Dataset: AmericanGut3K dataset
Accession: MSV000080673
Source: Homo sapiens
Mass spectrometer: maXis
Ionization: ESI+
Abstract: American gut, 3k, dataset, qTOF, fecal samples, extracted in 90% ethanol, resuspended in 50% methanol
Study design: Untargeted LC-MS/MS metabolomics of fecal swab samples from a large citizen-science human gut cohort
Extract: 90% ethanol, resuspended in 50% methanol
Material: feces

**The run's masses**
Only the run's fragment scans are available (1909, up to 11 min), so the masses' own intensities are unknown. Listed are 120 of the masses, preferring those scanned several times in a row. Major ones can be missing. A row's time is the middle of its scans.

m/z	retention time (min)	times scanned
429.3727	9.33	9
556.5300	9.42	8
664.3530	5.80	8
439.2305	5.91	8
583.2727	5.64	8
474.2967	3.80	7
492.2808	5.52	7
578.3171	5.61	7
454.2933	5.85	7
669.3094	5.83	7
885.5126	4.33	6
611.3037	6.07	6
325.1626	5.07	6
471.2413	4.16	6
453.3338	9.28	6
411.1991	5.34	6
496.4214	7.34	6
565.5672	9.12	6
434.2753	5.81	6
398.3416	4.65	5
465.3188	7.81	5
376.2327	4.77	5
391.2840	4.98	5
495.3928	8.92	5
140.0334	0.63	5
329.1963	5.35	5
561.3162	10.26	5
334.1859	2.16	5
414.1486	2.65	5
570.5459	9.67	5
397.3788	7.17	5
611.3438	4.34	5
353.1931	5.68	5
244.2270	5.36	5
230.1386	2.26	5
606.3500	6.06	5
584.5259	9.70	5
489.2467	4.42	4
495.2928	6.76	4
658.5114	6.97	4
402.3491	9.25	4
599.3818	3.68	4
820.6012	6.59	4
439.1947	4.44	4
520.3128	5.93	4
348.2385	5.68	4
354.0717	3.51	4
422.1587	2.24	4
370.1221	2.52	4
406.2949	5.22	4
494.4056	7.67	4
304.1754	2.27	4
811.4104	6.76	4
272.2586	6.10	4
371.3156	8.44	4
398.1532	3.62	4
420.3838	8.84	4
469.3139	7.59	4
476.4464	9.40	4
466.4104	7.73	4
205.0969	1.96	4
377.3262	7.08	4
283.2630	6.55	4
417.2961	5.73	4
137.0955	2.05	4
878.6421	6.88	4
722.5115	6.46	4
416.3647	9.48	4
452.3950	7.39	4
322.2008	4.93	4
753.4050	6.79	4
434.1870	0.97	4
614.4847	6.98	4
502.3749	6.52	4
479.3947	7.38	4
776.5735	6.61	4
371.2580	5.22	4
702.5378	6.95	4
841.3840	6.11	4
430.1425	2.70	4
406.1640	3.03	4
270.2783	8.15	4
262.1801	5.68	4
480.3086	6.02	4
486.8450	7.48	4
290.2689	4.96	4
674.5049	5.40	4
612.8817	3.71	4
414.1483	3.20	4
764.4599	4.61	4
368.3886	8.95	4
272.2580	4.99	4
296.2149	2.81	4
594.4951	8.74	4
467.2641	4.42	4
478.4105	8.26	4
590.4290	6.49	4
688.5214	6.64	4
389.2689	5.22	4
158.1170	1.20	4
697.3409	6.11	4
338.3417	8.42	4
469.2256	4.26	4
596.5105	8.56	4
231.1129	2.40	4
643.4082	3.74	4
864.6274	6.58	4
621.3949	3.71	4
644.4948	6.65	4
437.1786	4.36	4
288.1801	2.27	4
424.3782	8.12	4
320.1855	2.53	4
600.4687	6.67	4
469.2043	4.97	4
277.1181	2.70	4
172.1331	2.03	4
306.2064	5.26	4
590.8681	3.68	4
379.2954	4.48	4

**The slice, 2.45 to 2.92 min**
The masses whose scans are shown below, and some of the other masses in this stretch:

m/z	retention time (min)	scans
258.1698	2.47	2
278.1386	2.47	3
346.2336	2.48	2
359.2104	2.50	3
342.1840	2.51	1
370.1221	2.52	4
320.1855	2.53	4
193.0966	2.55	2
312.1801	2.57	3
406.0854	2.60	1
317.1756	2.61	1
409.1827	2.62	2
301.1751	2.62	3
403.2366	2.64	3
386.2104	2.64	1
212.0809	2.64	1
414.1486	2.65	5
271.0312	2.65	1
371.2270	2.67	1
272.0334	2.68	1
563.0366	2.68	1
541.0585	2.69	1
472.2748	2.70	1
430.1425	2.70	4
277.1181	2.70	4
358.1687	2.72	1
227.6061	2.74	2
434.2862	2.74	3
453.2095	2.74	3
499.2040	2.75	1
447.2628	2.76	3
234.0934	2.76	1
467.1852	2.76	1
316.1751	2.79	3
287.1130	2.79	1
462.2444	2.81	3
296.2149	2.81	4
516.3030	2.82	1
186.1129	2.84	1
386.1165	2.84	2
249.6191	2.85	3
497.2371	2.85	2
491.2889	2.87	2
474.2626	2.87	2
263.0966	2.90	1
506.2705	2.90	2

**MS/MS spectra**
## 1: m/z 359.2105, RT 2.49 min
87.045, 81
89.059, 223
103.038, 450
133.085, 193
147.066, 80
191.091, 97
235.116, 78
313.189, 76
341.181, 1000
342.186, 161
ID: Probably not a sample metabolite as such: magnesium adduct ion, MgC17H35O4S+.

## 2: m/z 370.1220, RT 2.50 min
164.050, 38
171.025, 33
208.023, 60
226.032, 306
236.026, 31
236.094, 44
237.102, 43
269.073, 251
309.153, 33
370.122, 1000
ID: C19H20N3O3S+; most likely C19H19N3O3S as [M+H]+. No structure assigned.
Fragment ions:
171.025 = C11H7S+
226.032 = C13H8NOS+
236.094 = C15H12N2O+•
237.102 = C15H13N2O+
269.073 = C15H13N2OS+
370.122 = C19H20N3O3S+ precursor
Ranked candidates for C19H19N3O3S [M+H]+:
O=C(O)CN1CCN(C2=Nc3ccc(O)cc3Sc3ccccc32)CC1 (in silico) 0.20
not listed 0.80

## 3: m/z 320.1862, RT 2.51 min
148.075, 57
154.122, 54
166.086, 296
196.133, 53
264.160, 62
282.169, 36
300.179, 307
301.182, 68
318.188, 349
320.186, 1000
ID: Neutral losses: HF to 300.179. Formula: undetermined. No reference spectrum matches.

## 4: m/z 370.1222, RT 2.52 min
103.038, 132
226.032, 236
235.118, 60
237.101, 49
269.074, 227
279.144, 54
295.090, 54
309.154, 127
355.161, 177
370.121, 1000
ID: Neutral losses: C2H5NO2 to 295.090. Small ions: 103.038 C4H7O3+. Formula: undetermined. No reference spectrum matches.

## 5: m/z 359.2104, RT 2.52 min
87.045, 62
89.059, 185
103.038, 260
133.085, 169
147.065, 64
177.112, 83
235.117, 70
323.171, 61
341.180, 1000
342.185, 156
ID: Probably not a sample metabolite as such: magnesium adduct ion, MgC17H35O4S+.

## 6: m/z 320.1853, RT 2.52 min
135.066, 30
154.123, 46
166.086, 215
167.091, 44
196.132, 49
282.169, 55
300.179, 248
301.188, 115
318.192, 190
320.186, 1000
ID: Neutral losses: HF to 300.179. Small ions: 154.123 C9H16NO+. Formula: undetermined. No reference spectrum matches.

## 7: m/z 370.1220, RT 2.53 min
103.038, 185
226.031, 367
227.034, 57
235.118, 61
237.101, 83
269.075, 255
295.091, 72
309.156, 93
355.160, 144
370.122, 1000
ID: C19H20N3O3S+; most likely C19H19N3O3S as [M+H]+. No structure assigned.
Fragment ions:
103.038 = C4H7O3+
226.031 = C13H8NOS+
237.101 = C15H13N2O+
269.075 = C15H13N2OS+
295.091 = C17H15N2OS+ loss of C2H5NO2
370.122 = C19H20N3O3S+ precursor
Ranked candidates for C19H19N3O3S [M+H]+:
O=C(O)CN1CCN(C2=Nc3ccc(O)cc3Sc3ccccc32)CC1 (in silico) 0.20
not listed 0.80

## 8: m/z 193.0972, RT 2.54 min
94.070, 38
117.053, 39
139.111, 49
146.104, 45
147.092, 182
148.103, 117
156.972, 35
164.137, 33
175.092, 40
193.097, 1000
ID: C10H13N2O2+; most likely C10H12N2O2 as [M+H]+. No structure assigned.

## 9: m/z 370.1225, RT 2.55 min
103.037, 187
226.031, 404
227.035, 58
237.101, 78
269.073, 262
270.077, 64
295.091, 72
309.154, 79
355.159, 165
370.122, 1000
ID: C19H20N3O3S+; most likely C19H19N3O3S as [M+H]+. No structure assigned.
Fragment ions:
226.031 = C13H8NOS+
237.101 = C15H13N2O+
269.073 = C15H13N2OS+
295.091 = C17H15N2OS+ loss of C2H5NO2
370.122 = C19H20N3O3S+ precursor
Ranked candidates for C19H19N3O3S [M+H]+:
O=C(O)CN1CCN(C2=Nc3ccc(O)cc3Sc3ccccc32)CC1 (in silico) 0.20
not listed 0.80

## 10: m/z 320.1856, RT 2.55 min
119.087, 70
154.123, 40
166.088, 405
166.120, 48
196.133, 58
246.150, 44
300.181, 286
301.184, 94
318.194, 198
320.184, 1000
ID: Ion formula probably C18H26NO4+. This spectrum alone may not be enough to confirm it.

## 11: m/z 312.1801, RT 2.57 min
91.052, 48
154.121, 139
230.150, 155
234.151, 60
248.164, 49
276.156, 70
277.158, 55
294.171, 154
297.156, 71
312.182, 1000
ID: Ion formula probably C16H26NO5+. This scan alone may not settle the call.

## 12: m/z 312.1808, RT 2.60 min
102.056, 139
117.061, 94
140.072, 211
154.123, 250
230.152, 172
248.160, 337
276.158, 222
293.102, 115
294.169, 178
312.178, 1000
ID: Ion formula probably C16H26NO5+.

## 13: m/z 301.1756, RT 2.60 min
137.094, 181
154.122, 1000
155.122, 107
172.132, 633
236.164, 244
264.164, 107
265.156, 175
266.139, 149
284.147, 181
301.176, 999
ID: C14H25N2O5+; most likely C14H24N2O5 as [M+H]+. No structure assigned.
Fragment ions:
154.122 = C9H16NO+
172.132 = C9H18NO2+
265.156 = C14H21N2O3+ loss of 2 H2O
266.139 = C14H20NO4+ loss of H2O + NH3
284.147 = C14H22NO5+ loss of NH3
301.176 = C14H25N2O5+ precursor
Ranked candidates for C14H24N2O5 [M+H]+:
NC(CCC(=O)NCC1(CC(=O)O)CCCCC1)C(=O)O (in silico) 0.22
not listed 0.78

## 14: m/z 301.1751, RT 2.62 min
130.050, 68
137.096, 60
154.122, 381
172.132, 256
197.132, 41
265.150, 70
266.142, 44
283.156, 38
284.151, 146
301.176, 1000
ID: C14H25N2O5+; most likely C14H24N2O5 as [M+H]+. No structure assigned. Likely class: Carboxylic acids and derivatives.
Fragment ions:
130.050 = C5H8NO3+
137.096 = C9H13O+
154.122 = C9H16NO+
172.132 = C9H18NO2+
301.176 = C14H25N2O5+ precursor
Ranked candidates for C14H24N2O5 [M+H]+:
NC(CCC(=O)NCC1(CC(=O)O)CCCCC1)C(=O)O (in silico) 0.22
not listed 0.78

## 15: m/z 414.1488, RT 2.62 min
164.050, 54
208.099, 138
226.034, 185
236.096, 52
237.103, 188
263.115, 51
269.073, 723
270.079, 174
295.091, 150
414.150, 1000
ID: C21H24N3O4S+; most likely C21H23N3O4S as [M+H]+. No structure assigned. Likely class: Benzothiazepines.
Fragment ions:
236.096 = C9H18NO4S+
237.103 = C15H13N2O+
269.073 = C15H13N2OS+
295.091 = C17H15N2OS+
414.150 = C21H24N3O4S+ precursor
Ranked candidates for C21H23N3O4S [M+H]+:
O=C(O)COCCN1CCN(C2=Nc3ccc(O)cc3Sc3ccccc32)CC1 (in silico) 0.17
not listed 0.83

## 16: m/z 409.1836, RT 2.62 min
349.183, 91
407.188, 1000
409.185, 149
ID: Ion formula probably C16H34KO9+. This ion alone may not settle the call. Some main peaks are unassigned, so the spectrum may be mixed.

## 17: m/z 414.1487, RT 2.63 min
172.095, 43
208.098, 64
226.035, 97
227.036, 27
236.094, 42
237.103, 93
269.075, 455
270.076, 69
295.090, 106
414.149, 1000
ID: C21H24N3O4S+; most likely C21H23N3O4S as [M+H]+. No structure assigned.
Fragment ions:
172.095 = C8H14NO3+
208.098 = C14H12N2+•
236.094 = C9H18NO4S+
237.103 = C15H13N2O+
269.075 = C15H13N2OS+
295.090 = C17H15N2OS+
414.149 = C21H24N3O4S+ precursor
Ranked candidates for C21H23N3O4S [M+H]+:
O=C(O)COCCN1CCN(C2=Nc3ccc(O)cc3Sc3ccccc32)CC1 (in silico) 0.17
not listed 0.83

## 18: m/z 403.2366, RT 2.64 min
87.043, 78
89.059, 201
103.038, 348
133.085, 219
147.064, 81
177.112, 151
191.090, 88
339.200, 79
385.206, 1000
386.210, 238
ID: Probably not a sample metabolite as such: magnesium adduct ion, MgC14H36N4O6Na+.

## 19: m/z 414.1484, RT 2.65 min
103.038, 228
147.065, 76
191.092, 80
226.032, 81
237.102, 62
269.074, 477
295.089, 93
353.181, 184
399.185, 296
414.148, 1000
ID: C21H24N3O4S+; most likely C21H23N3O4S as [M+H]+. No structure assigned.
Fragment ions:
103.038 = C4H7O3+
147.065 = C6H11O4+
226.032 = C13H8NOS+
237.102 = C15H13N2O+
269.074 = C15H13N2OS+
295.089 = C17H15N2OS+
414.148 = C21H24N3O4S+ precursor

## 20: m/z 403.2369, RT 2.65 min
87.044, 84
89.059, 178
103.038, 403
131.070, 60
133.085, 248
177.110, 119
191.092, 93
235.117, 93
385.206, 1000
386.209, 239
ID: Probably not a sample metabolite as such: magnesium adduct ion, MgC14H36N4O6Na+.

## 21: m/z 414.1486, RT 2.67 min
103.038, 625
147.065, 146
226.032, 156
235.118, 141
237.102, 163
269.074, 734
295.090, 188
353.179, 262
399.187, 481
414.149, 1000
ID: C21H24N3O4S+; most likely C21H23N3O4S as [M+H]+. No structure assigned. Likely class: Benzothiazepines.
Fragment ions:
103.038 = C4H7O3+
147.065 = C6H11O4+
226.032 = C13H8NOS+
237.102 = C15H13N2O+
269.074 = C15H13N2OS+
295.090 = C17H15N2OS+
414.149 = C21H24N3O4S+ precursor

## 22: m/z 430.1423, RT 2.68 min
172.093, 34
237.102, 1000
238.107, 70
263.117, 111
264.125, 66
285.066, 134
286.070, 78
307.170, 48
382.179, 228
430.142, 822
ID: C21H24N3O5S+; most likely C21H23N3O5S as [M+H]+. No structure assigned.
Fragment ions:
237.102 = C15H13N2O+
263.117 = C17H15N2O+
286.070 = C15H12NO5+
430.142 = C21H24N3O5S+ precursor
Ranked candidates for C21H23N3O5S [M+H]+:
O=C(O)COCCN1CCN(C2=Nc3ccc(O)cc3S(=O)c3ccccc32)CC1 (in silico) 0.20
not listed 0.80

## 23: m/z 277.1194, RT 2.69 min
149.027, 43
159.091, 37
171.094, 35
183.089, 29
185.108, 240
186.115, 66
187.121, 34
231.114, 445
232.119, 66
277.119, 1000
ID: Ion formula probably C14H17N2O4+. This scan alone may not settle the call.

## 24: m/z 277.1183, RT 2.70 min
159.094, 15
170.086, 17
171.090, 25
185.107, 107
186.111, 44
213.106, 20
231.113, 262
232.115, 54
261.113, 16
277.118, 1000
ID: C14H17N2O4+; most likely C14H16N2O4 as [M+H]+. No structure assigned. This scan alone may not settle the call.
Fragment ions:
171.090 = C11H11N2+
185.107 = C12H13N2+ loss of C2H4O4
231.113 = C13H15N2O2+ loss of CH2O2
277.118 = C14H17N2O4+ precursor

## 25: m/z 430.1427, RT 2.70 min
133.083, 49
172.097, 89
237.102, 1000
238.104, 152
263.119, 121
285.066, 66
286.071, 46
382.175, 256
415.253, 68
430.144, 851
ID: C21H24N3O5S+; most likely C21H23N3O5S as [M+H]+. No structure assigned. Likely class: Benzothiazepines.
Fragment ions:
172.097 = C8H14NO3+
237.102 = C15H13N2O+
263.119 = C14H19N2OS+
286.071 = C15H12NO5+
382.175 = C21H24N3O4+ loss of OS
430.144 = C21H24N3O5S+ precursor
Ranked candidates for C21H23N3O5S [M+H]+:
O=C(O)COCCN1CCN(C2=Nc3ccc(O)cc3S(=O)c3ccccc32)CC1 (in silico) 0.20
not listed 0.80

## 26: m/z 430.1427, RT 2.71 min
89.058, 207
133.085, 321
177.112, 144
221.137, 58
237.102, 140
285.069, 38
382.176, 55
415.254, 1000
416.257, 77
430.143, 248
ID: Ion formula C21H24N3O5S+; adduct and structure open. This scan alone may not settle the call.

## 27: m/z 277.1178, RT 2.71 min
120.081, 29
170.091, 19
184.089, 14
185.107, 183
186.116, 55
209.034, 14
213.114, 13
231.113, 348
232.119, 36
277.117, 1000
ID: C14H17N2O4+; most likely C14H16N2O4 as [M+H]+. No structure assigned.
Fragment ions:
120.081 = C8H10N+
185.107 = C12H13N2+ loss of C2H4O4
186.116 = C12H14N2+•
231.113 = C13H15N2O2+ loss of CH2O2
277.117 = C14H17N2O4+ precursor

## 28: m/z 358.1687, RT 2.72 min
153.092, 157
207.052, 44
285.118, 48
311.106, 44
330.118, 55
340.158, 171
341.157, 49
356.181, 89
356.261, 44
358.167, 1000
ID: Neutral losses: H2O to 340.158. Formula: undetermined. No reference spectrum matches.

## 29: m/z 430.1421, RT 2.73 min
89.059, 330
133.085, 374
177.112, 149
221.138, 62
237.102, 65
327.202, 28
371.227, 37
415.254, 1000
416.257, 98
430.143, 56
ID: Ion formula C21H24N3O5S+; adduct and structure open. This scan alone may not settle the call. Some main peaks are unassigned, so the spectrum may be mixed.

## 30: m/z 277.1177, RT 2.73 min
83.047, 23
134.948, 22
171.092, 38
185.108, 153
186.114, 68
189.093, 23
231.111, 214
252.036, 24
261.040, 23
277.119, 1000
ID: C14H17N2O4+; most likely C14H16N2O4 as [M+H]+. No structure assigned.

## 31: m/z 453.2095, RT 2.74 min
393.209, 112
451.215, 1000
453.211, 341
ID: Ion formula probably C24H31F2O6+. This scan alone may not settle the call. Some main peaks are unassigned, so the spectrum may be mixed.

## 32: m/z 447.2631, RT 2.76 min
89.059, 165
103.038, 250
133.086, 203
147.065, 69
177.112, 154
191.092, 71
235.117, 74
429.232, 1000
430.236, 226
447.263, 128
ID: Small ions: 103.038 C4H7O3+, 89.059 C4H9O2+. Commonly read as 89.059 (polyethylene glycol unit), though other structures fit. Formula: undetermined. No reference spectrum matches.

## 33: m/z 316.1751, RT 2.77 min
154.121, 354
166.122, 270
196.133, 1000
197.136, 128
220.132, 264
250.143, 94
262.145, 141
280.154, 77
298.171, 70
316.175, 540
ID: C15H26NO6+; most likely C15H25NO6 as [M+H]+. No structure assigned.
Fragment ions:
154.121 = C9H16NO+
166.122 = C10H16NO+
196.133 = C11H18NO2+
220.132 = C13H18NO2+
250.143 = C14H20NO3+
262.145 = C15H20NO3+ loss of 3 H2O
280.154 = C15H22NO4+ loss of 2 H2O
316.175 = C15H26NO6+ precursor

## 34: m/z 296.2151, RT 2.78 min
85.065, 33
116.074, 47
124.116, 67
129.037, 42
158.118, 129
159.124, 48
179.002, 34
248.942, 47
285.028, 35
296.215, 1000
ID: Small ions: 85.065 C5H9O+. Formula: undetermined. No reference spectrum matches.

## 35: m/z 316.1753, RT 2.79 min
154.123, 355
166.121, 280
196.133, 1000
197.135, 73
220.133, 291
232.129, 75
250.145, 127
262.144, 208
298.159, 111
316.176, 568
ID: C15H26NO6+; most likely C15H25NO6 as [M+H]+. No structure assigned.
Fragment ions:
154.123 = C9H16NO+
196.133 = C11H18NO2+
220.133 = C13H18NO2+
262.144 = C15H20NO3+ loss of 3 H2O
316.176 = C15H26NO6+ precursor

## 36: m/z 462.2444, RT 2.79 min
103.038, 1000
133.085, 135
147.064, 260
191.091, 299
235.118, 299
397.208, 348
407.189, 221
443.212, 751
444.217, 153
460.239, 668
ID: Small ions: 103.038 C4H7O3+. Formula: undetermined. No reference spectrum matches.

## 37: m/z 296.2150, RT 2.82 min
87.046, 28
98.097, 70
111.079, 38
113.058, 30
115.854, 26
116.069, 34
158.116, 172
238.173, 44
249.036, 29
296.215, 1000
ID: Small ions: 98.097 C6H12N+. Formula: undetermined. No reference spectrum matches.

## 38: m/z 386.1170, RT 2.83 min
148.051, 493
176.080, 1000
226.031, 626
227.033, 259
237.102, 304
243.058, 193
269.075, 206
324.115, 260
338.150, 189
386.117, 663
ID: Tentative formulas, best first: C19H20N3O4S+ 0.77. Top candidate: [M+H]+ of C19H19N3O4S. If C19H20N3O4S+: assigned ions: 338.150 C19H20N3O3+, 324.115 C18H18N3OS+, 269.075 C15H13N2OS+, 243.058 C13H11N2OS+, 237.102 C15H13N2O+, 226.031 C13H8NOS+, 176.080 C9H10N3O+, 148.051 C7H6N3O+. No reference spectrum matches.

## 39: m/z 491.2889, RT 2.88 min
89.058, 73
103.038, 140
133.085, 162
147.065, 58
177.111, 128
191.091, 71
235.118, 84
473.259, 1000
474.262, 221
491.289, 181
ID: Ion formula probably C28H44O5P+. This spectrum alone may not be enough to confirm it.

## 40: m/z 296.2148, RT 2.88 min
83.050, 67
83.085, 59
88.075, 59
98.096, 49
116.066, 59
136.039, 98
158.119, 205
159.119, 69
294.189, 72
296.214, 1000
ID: Small ions: 98.096 C6H12N+, 88.075 C4H10NO+, 83.085 C6H11+, 83.050 C5H7O+. Formula: undetermined. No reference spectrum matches.

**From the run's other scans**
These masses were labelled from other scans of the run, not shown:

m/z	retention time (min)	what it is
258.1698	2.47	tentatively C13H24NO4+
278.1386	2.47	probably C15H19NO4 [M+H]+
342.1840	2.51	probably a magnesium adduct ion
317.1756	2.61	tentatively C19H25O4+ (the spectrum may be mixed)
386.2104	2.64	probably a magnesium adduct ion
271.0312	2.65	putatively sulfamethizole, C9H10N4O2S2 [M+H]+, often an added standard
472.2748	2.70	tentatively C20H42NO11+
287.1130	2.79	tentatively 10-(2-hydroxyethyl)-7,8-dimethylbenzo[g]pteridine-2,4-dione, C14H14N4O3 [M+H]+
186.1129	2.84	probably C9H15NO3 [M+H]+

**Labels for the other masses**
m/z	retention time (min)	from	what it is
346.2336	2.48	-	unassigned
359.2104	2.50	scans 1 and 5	probably a magnesium adduct ion
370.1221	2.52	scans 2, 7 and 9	probably C19H19N3O3S [M+H]+
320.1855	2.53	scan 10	tentatively C18H26NO4+
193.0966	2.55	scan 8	probably C10H12N2O2 [M+H]+
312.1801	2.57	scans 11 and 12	tentatively C16H26NO5+
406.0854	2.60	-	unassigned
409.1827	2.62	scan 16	tentatively C16H34KO9+ (the spectrum may be mixed)
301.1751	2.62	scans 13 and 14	probably C14H24N2O5 [M+H]+
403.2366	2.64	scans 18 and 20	probably a magnesium adduct ion
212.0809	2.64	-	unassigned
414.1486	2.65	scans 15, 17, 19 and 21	probably C21H23N3O4S [M+H]+
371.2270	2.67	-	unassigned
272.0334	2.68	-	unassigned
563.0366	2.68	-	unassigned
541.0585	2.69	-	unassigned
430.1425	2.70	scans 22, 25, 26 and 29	probably C21H23N3O5S [M+H]+
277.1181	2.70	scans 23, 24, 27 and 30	probably C14H16N2O4 [M+H]+
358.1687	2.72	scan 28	unassigned
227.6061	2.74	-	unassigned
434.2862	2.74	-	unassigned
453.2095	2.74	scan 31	tentatively C24H31F2O6+ (the spectrum may be mixed)
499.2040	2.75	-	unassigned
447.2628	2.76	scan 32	unassigned
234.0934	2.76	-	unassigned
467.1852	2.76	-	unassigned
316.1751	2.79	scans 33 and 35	probably C15H25NO6 [M+H]+
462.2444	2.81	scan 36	unassigned
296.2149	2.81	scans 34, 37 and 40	unassigned
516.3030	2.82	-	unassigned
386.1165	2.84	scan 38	unassigned
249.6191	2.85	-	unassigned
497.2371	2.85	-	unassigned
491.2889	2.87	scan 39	tentatively C28H44O5P+
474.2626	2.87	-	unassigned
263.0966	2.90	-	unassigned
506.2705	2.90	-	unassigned